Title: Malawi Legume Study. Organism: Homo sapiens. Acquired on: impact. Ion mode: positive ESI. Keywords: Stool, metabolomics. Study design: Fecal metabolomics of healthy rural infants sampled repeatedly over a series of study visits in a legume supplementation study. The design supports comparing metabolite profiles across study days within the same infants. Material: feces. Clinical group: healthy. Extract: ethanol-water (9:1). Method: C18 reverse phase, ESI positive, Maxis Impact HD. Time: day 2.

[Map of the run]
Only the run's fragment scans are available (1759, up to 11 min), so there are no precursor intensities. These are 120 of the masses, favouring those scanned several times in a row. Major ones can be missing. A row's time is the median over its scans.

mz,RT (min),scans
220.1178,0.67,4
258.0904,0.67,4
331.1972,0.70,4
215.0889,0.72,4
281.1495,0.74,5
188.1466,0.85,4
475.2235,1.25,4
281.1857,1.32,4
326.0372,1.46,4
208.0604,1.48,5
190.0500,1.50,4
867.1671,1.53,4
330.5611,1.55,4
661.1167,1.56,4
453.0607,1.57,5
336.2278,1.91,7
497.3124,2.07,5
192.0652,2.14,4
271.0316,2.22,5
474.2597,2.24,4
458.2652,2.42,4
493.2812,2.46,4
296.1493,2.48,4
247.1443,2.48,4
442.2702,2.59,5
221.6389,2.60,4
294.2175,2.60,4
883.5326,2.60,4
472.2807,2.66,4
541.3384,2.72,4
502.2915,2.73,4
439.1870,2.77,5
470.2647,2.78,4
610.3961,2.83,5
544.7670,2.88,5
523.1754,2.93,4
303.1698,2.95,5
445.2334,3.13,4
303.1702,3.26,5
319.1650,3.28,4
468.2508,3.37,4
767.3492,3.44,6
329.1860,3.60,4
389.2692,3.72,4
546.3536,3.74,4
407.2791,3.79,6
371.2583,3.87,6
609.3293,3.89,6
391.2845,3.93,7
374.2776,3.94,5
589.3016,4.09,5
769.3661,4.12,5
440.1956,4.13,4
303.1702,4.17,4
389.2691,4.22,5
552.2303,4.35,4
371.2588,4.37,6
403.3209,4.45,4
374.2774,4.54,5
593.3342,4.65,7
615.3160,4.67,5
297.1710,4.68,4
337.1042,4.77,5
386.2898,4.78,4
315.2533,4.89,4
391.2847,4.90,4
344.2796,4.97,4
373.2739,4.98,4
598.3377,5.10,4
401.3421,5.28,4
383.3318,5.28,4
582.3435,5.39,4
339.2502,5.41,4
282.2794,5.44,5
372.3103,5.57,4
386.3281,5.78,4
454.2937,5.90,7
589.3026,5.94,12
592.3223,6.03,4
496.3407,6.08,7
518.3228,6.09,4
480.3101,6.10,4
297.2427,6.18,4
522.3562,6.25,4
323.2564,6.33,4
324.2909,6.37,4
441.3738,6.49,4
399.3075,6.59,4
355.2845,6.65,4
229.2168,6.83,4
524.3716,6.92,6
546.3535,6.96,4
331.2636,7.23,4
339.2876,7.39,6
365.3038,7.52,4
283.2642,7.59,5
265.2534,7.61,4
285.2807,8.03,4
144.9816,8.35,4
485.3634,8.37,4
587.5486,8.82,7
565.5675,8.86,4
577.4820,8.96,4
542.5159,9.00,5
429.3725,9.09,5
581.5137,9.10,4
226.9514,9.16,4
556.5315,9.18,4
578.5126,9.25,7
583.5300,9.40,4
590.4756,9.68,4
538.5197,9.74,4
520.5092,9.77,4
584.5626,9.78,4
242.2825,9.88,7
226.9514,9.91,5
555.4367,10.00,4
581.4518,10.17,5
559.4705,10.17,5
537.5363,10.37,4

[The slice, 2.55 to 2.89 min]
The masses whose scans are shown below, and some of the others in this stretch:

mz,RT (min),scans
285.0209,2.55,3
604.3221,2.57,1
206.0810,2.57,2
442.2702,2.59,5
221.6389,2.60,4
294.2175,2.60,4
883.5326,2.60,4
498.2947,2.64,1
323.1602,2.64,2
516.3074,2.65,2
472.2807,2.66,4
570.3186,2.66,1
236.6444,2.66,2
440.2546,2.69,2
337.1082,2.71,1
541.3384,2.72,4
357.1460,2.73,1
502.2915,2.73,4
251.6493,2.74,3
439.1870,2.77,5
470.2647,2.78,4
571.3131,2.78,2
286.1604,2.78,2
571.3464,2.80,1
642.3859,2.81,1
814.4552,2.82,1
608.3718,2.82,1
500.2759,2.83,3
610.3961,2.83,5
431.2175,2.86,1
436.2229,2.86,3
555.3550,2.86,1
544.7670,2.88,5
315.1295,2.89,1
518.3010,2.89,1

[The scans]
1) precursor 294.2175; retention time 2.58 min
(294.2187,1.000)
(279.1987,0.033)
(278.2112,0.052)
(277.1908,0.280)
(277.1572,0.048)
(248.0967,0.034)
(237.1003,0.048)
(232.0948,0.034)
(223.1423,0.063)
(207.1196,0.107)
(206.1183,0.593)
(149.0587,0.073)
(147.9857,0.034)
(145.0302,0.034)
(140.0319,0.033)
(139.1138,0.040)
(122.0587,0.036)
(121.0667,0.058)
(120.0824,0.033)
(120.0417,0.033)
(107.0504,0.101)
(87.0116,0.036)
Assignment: Ion C16H28N3O2+, likely [M+H]+ of C16H27N3O2; structure open. (p = 0.77).
Possible structures for C16H27N3O2 [M+H]+ (probability): Cc1ccc(OCC(=O)NCCCNCCCCN)cc1 (in silico) (6%); Cc1ccccc1OCC(=O)NCCCNCCCCN (in silico) (3%); COc1cc(C(=O)NCCCNCCCCN)ccc1C (in silico) (3%); COc1cccc(CC(=O)NCCCNCCCCN)c1 (in silico) (3%); not listed (85%)
Fragment ions: 149.0587 C9H9O2+; 206.1183 C12H16NO2+; 277.1908 C16H25N2O2+; 294.2187 C16H28N3O2+ precursor

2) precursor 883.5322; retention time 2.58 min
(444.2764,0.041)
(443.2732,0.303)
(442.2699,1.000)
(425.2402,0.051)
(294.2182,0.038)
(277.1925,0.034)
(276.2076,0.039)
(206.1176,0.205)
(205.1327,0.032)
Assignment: Composition C50H71N6O8+; not identified further. (p = 0.91).
Fragment ions: 206.1176 C12H16NO2+; 425.2402 C20H33N4O6+; 442.2699 C25H36N3O4+

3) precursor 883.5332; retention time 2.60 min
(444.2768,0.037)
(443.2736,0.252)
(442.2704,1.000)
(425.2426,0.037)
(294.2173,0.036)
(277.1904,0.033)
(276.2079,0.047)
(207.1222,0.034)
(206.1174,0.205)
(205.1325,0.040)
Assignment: Composition C50H71N6O8+; not identified further. (p = 0.91).
Fragment ions: 205.1325 C12H17N2O+; 206.1174 C12H16NO2+; 276.2079 C16H26N3O+; 442.2704 C25H36N3O4+

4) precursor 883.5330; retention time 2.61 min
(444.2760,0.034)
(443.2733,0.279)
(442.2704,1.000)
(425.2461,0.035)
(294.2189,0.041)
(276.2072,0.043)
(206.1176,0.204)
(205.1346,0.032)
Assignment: Composition C50H71N6O8+; not identified further. (p = 0.91).
Fragment ions: 206.1176 C12H16NO2+; 276.2072 C16H26N3O+; 442.2704 C25H36N3O4+

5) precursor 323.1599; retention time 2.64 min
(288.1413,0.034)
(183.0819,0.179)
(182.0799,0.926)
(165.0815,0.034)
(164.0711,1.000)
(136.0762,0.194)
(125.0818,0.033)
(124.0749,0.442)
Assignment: Tentative composition C16H23N2O5+. (p = 0.51).
Fragment ions: 124.0749 C7H10NO+; 136.0762 C8H10NO+; 164.0711 C9H10NO2+; 182.0799 C9H12NO3+

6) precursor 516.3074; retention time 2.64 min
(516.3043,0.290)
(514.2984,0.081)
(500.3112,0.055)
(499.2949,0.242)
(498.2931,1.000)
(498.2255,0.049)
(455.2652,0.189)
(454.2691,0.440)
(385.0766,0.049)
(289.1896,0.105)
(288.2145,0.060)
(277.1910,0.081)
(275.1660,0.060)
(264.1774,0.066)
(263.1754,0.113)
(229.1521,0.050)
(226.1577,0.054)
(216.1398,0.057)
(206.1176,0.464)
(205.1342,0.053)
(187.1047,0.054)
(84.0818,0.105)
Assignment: Ion C28H42N3O6+, likely [M+H]+ of C28H41N3O6; structure open. (p = 0.78).
Fragment ions: 205.1342 C12H17N2O+; 206.1176 C12H16NO2+; 226.1577 C16H20N+; 263.1754 C15H23N2O2+; 277.1910 C16H25N2O2+; 289.1896 C17H25N2O2+; 454.2691 C26H36N3O4+; 455.2652 C27H37NO5+•; 498.2931 C28H40N3O5+; 516.3043 C28H42N3O6+ precursor

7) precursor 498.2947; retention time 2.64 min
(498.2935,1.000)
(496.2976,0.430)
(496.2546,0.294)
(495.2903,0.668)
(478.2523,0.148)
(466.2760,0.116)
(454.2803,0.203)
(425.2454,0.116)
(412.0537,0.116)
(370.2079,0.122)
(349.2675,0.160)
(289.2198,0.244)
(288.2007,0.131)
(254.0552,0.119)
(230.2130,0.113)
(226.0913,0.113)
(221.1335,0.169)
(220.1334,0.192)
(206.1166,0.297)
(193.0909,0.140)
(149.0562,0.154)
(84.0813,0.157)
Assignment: Tentative composition C28H40N3O5+. This ion alone may not settle the call.

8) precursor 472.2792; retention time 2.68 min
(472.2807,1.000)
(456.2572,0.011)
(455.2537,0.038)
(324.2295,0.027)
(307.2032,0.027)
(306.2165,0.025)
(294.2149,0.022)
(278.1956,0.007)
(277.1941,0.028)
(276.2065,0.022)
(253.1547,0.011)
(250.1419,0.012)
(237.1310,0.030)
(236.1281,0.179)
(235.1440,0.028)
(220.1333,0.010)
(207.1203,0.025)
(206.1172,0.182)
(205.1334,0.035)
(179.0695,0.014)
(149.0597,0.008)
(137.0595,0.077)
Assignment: Tentative composition C26H38N3O5+. (p = 0.64).
Possible structures for C26H37N3O5 [M+H]+ (probability): COc1cc(CCC(=O)NCCCN(CCCCN)C(=O)CCc2ccc(O)cc2)ccc1O (in silico) (7%); COc1cc(CCC(=O)NCCCCNCCCNC(=O)CCc2ccc(O)cc2)ccc1O (in silico) (3%); not listed (90%)
Fragment ions: 137.0595 C8H9O2+; 149.0597 C9H9O2+; 179.0695 C10H11O3+; 205.1334 C12H17N2O+; 206.1172 C12H16NO2+; 220.1333 C13H18NO2+; 235.1440 C13H19N2O2+; 236.1281 C13H18NO3+; 250.1419 C14H20NO3+; 253.1547 C13H21N2O3+; 276.2065 C16H26N3O+; 277.1941 C21H25+; 306.2165 C17H28N3O2+; 455.2537 C26H35N2O5+; 472.2807 C26H38N3O5+ precursor

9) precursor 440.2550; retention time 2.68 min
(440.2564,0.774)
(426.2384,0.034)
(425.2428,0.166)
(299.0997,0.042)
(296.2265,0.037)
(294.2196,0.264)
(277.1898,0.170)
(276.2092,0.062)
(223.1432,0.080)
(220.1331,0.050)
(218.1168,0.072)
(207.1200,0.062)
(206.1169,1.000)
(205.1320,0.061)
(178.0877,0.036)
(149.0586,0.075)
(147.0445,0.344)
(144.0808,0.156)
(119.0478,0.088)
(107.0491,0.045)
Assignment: Ion C25H34N3O4+, likely [M+H]+ of C25H33N3O4; structure open. (p = 0.95).
Possible structures for C25H33N3O4 [M+H]+ (probability): NCCCCN(CCCNC(=O)CCc1ccc(O)cc1)C(=O)C=Cc1ccc(O)cc1 (in silico) (13%); O=C(C=Cc1ccc(O)cc1)NCCCCNCCCNC(=O)CCc1ccc(O)cc1 (in silico) (9%); not listed (78%)
Fragment ions: 107.0491 C7H7O+; 144.0808 C10H10N+; 147.0445 C9H7O2+; 206.1169 C12H16NO2+; 218.1168 C13H16NO2+; 220.1331 C13H18NO2+; 223.1432 C12H19N2O2+; 277.1898 C16H25N2O2+; 294.2196 C21H28N+; 440.2564 C25H34N3O4+ precursor

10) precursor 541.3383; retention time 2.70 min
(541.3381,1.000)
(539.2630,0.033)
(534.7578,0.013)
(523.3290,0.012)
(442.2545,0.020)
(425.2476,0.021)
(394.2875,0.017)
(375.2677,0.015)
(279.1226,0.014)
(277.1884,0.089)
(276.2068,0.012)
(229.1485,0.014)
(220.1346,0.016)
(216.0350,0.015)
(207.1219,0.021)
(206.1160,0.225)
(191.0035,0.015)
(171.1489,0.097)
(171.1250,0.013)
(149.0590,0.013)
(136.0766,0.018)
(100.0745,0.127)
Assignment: Ion C30H45N4O5+, likely [M+H]+ of C30H44N4O5; structure open. A better scan would help confirm this. (p = 0.78).
Possible structures for C30H44N4O5 [M+H]+ (probability): CC(=O)NCCCNCCCCN(CCCNC(=O)CCc1ccc(O)cc1)C(=O)CCc1ccc(O)cc1 (in silico) (14%); not listed (86%)
Fragment ions: 136.0766 C8H10NO+; 149.0590 C9H9O2+; 171.1489 C9H19N2O+; 276.2068 C16H26N3O+; 375.2677 C27H35O+; 523.3290 C30H43N4O4+; 541.3381 C30H45N4O5+ precursor

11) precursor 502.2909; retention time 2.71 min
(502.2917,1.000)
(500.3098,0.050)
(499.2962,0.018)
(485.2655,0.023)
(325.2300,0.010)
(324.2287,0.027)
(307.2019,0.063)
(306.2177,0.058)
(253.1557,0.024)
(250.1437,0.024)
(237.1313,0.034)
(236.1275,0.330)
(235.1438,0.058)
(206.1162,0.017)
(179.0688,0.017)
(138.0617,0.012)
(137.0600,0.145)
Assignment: Tentative composition C27H40N3O6+. (p = 0.60).
Possible structures for C27H39N3O6 [M+H]+ (probability): COc1cc(CCC(=O)NCCCN(CCCCN)C(=O)CCc2ccc(O)c(OC)c2)ccc1O (in silico) (9%); COc1cc(CCC(=O)NCCCCNCCCNC(=O)CCc2ccc(O)c(OC)c2)ccc1O (in silico) (4%); not listed (87%)
Fragment ions: 137.0600 C8H9O2+; 206.1162 C12H16NO2+; 235.1438 C13H19N2O2+; 236.1275 C13H18NO3+; 250.1437 C14H20NO3+; 253.1557 C13H21N2O3+; 306.2177 C17H28N3O2+; 307.2019 C17H27N2O3+; 324.2287 C17H30N3O3+; 485.2655 C27H37N2O6+; 502.2917 C27H40N3O6+ precursor

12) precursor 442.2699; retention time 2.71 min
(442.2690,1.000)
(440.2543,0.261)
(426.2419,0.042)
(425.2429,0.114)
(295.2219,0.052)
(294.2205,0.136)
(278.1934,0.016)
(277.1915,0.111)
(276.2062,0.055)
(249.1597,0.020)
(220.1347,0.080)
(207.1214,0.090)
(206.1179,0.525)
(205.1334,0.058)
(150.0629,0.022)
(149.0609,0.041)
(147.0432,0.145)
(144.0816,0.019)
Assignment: Ion C25H36N3O4+, likely [M+H]+ of C25H35N3O4; structure open. (p = 0.85).
Possible structures for C25H35N3O4 [M+H]+ (probability): NCCCCN(CCCNC(=O)CCc1ccc(O)cc1)C(=O)CCc1ccc(O)cc1 (in silico) (11%); O=C(CCc1ccc(O)cc1)NCCCCNCCCNC(=O)CCc1ccc(O)cc1 (in silico) (5%); not listed (84%)
Fragment ions: 147.0432 C9H7O2+; 205.1334 C12H17N2O+; 206.1179 C12H16NO2+; 276.2062 C16H26N3O+; 277.1915 C16H25N2O2+; 294.2205 C21H28N+; 425.2429 C25H33N2O4+; 442.2690 C25H36N3O4+ precursor

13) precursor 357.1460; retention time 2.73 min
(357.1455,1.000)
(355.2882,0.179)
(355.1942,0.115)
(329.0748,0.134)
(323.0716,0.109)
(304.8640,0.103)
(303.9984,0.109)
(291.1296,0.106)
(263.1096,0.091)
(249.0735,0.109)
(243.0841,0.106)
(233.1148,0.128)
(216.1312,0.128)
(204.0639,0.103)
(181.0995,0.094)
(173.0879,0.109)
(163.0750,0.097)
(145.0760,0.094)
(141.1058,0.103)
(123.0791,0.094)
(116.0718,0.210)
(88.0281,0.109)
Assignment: Tentative composition C19H21N2O5+. A better scan would help confirm this.

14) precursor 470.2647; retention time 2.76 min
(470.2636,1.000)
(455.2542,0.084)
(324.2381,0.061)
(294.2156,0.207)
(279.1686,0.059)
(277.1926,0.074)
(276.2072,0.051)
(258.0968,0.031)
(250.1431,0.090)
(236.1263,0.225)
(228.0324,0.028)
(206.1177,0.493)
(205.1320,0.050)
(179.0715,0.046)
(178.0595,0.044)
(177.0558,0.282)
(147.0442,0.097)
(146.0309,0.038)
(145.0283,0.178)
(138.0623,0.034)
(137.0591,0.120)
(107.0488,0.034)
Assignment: Ion C26H36N3O5+, likely [M+H]+ of C26H35N3O5; structure open. (p = 0.90).
Fragment ions: 107.0488 C7H7O+; 137.0591 C8H9O2+; 145.0283 C9H5O2+; 147.0442 C9H7O2+; 205.1320 C12H17N2O+; 206.1177 C12H16NO2+; 250.1431 C14H20NO3+; 276.2072 C16H26N3O+; 277.1926 C16H25N2O2+; 279.1686 C15H23N2O3+; 294.2156 C16H28N3O2+; 470.2636 C26H36N3O5+ precursor

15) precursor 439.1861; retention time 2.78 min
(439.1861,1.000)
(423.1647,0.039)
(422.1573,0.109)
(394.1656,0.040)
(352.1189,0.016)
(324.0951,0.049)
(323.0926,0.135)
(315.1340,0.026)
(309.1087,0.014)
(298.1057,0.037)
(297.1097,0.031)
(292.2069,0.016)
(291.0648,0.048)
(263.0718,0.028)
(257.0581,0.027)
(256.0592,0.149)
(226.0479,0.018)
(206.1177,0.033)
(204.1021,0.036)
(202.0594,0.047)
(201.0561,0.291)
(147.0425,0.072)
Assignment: Ion C24H27N2O6+, likely [M+H]+ of C24H26N2O6; structure open. (p = 0.71).
Fragment ions: 204.1021 C12H14NO2+; 206.1177 C12H16NO2+; 256.0592 C14H10NO4+; 263.0718 C17H11O3+; 291.0648 C18H11O4+; 292.2069 C21H26N+; 297.1097 C13H17N2O6+; 298.1057 C17H16NO4+; 309.1087 C14H17N2O6+; 315.1340 C17H19N2O4+; 323.0926 C19H15O5+; 352.1189 C20H18NO5+; 394.1656 C23H24NO5+; 422.1573 C24H24NO6+; 423.1647 C24H25NO6+•; 439.1861 C24H27N2O6+ precursor

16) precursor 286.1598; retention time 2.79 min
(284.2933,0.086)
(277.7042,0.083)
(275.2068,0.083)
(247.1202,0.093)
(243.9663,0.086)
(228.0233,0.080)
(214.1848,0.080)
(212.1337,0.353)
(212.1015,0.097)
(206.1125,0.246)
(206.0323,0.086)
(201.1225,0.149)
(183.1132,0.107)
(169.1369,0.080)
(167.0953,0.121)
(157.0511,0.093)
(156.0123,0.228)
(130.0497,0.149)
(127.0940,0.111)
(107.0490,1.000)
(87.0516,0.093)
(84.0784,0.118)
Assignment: No confident formula. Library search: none.

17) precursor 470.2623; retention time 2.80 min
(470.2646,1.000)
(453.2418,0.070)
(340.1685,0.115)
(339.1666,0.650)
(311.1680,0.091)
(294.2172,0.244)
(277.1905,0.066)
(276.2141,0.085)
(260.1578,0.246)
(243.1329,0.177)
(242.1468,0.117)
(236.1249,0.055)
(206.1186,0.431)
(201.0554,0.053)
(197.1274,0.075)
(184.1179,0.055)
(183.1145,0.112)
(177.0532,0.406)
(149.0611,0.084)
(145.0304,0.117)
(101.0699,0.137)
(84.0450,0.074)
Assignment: Tentative composition C26H36N3O5+. A better scan would help confirm this. (p = 0.74).
Fragment ions: 84.0450 C4H6NO+; 101.0699 C4H9N2O+; 177.0532 C8H7N3O2+•; 197.1274 C10H17N2O2+; 201.0554 C12H9O3+; 206.1186 C12H16NO2+; 236.1249 C8H18N3O5+; 243.1329 C11H19N2O4+; 277.1905 C16H25N2O2+; 294.2172 C16H28N3O2+; 311.1680 C23H21N+•; 470.2646 C26H36N3O5+ precursor

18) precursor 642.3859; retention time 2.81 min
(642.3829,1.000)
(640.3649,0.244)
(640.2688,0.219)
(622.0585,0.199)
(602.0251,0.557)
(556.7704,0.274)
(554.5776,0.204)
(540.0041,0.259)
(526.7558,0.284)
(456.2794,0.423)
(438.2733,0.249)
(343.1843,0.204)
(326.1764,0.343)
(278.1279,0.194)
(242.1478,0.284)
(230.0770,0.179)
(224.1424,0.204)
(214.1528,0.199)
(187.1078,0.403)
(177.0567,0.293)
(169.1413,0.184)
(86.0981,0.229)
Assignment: Tentative composition C29H52N7O9+. A better scan would help confirm this. (p = 0.69).
Fragment ions: 177.0567 C13H7N+•; 187.1078 C8H15N2O3+; 224.1424 C16H18N+; 242.1478 C9H18N6O2+•; 278.1279 C17H16N3O+; 642.3829 C29H52N7O9+ precursor

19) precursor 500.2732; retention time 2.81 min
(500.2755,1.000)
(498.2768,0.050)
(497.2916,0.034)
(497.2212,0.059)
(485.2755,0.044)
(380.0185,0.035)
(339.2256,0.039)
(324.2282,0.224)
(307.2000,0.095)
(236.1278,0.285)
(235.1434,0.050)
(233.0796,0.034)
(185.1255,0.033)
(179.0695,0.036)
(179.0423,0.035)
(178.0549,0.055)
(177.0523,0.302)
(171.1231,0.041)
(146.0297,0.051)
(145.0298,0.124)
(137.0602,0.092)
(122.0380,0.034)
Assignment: Tentative composition C27H38N3O6+. (p = 0.58).
Possible structures for C27H37N3O6 [M+H]+ (probability): COc1cc(C=CC(=O)NCCCCNCCCNC(=O)CCc2ccc(O)c(OC)c2)ccc1O (in silico) (11%); not listed (89%)
Fragment ions: 137.0602 C8H9O2+; 177.0523 C8H7N3O2+•; 179.0695 C10H11O3+; 233.0796 C13H13O4+; 235.1434 C13H19N2O2+; 236.1278 C13H18NO3+; 307.2000 C17H27N2O3+; 324.2282 C17H30N3O3+; 339.2256 C18H31N2O4+; 500.2755 C27H38N3O6+ precursor

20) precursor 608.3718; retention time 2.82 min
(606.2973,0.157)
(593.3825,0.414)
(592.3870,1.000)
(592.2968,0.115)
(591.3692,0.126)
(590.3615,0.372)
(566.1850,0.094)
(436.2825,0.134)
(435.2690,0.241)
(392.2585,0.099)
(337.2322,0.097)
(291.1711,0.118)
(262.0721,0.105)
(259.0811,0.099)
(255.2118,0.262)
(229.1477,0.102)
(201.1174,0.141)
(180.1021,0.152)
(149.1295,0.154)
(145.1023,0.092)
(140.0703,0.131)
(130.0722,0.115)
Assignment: Mass differences fit H2O to 590.3615. No confident formula. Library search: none.

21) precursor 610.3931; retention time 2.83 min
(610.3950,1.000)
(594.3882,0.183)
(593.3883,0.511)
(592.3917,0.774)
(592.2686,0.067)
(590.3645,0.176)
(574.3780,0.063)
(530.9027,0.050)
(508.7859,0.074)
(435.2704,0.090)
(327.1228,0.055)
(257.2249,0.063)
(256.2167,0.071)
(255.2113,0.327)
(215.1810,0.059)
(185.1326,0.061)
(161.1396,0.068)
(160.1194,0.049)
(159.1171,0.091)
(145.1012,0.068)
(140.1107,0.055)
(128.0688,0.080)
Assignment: Tentative composition C33H56NO9+.

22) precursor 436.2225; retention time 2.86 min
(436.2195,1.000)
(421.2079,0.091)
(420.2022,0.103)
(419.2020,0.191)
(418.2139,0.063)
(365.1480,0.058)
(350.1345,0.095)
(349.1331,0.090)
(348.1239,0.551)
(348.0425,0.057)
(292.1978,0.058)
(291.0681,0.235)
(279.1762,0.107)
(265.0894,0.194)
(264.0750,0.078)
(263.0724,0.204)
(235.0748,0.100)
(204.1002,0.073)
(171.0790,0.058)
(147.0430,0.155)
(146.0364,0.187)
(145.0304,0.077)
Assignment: Tentative composition C25H30N3O4+. A better scan would help confirm this.

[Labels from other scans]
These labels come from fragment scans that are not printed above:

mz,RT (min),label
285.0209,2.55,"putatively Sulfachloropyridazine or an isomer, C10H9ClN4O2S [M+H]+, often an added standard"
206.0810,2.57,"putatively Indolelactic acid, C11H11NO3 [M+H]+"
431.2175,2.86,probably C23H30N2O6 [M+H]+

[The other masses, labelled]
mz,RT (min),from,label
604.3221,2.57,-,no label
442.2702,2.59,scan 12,probably C25H35N3O4 [M+H]+
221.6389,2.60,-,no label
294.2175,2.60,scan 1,probably C16H27N3O2 [M+H]+
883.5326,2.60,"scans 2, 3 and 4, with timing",probably [2M+H]+ of the molecule that gives 442.2702 (C25H35N3O4)
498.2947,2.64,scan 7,tentatively C28H40N3O5+
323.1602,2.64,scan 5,tentatively C16H23N2O5+
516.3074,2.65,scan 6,probably C28H41N3O6 [M+H]+
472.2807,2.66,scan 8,tentatively C26H38N3O5+
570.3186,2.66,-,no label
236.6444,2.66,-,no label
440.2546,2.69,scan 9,probably C25H33N3O4 [M+H]+
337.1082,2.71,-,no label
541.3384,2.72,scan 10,probably C30H44N4O5 [M+H]+
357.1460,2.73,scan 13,tentatively C19H21N2O5+
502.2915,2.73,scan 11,tentatively C27H40N3O6+
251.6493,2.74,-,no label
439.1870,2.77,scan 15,probably C24H26N2O6 [M+H]+
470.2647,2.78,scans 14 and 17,probably C26H35N3O5 [M+H]+
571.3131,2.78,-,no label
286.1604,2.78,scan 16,no label
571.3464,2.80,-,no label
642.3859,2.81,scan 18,tentatively C29H52N7O9+
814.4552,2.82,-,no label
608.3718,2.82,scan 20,no label
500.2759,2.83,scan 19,tentatively C27H38N3O6+
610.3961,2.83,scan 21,tentatively C33H56NO9+
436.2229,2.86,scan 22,tentatively C25H30N3O4+
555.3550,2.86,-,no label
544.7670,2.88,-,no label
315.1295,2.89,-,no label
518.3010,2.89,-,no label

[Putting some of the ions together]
- At 2.59 min, 2 masses probably come from one molecule, C25H35N3O4: 442.2702 [M+H]+ and 883.5326 [2M+H]+.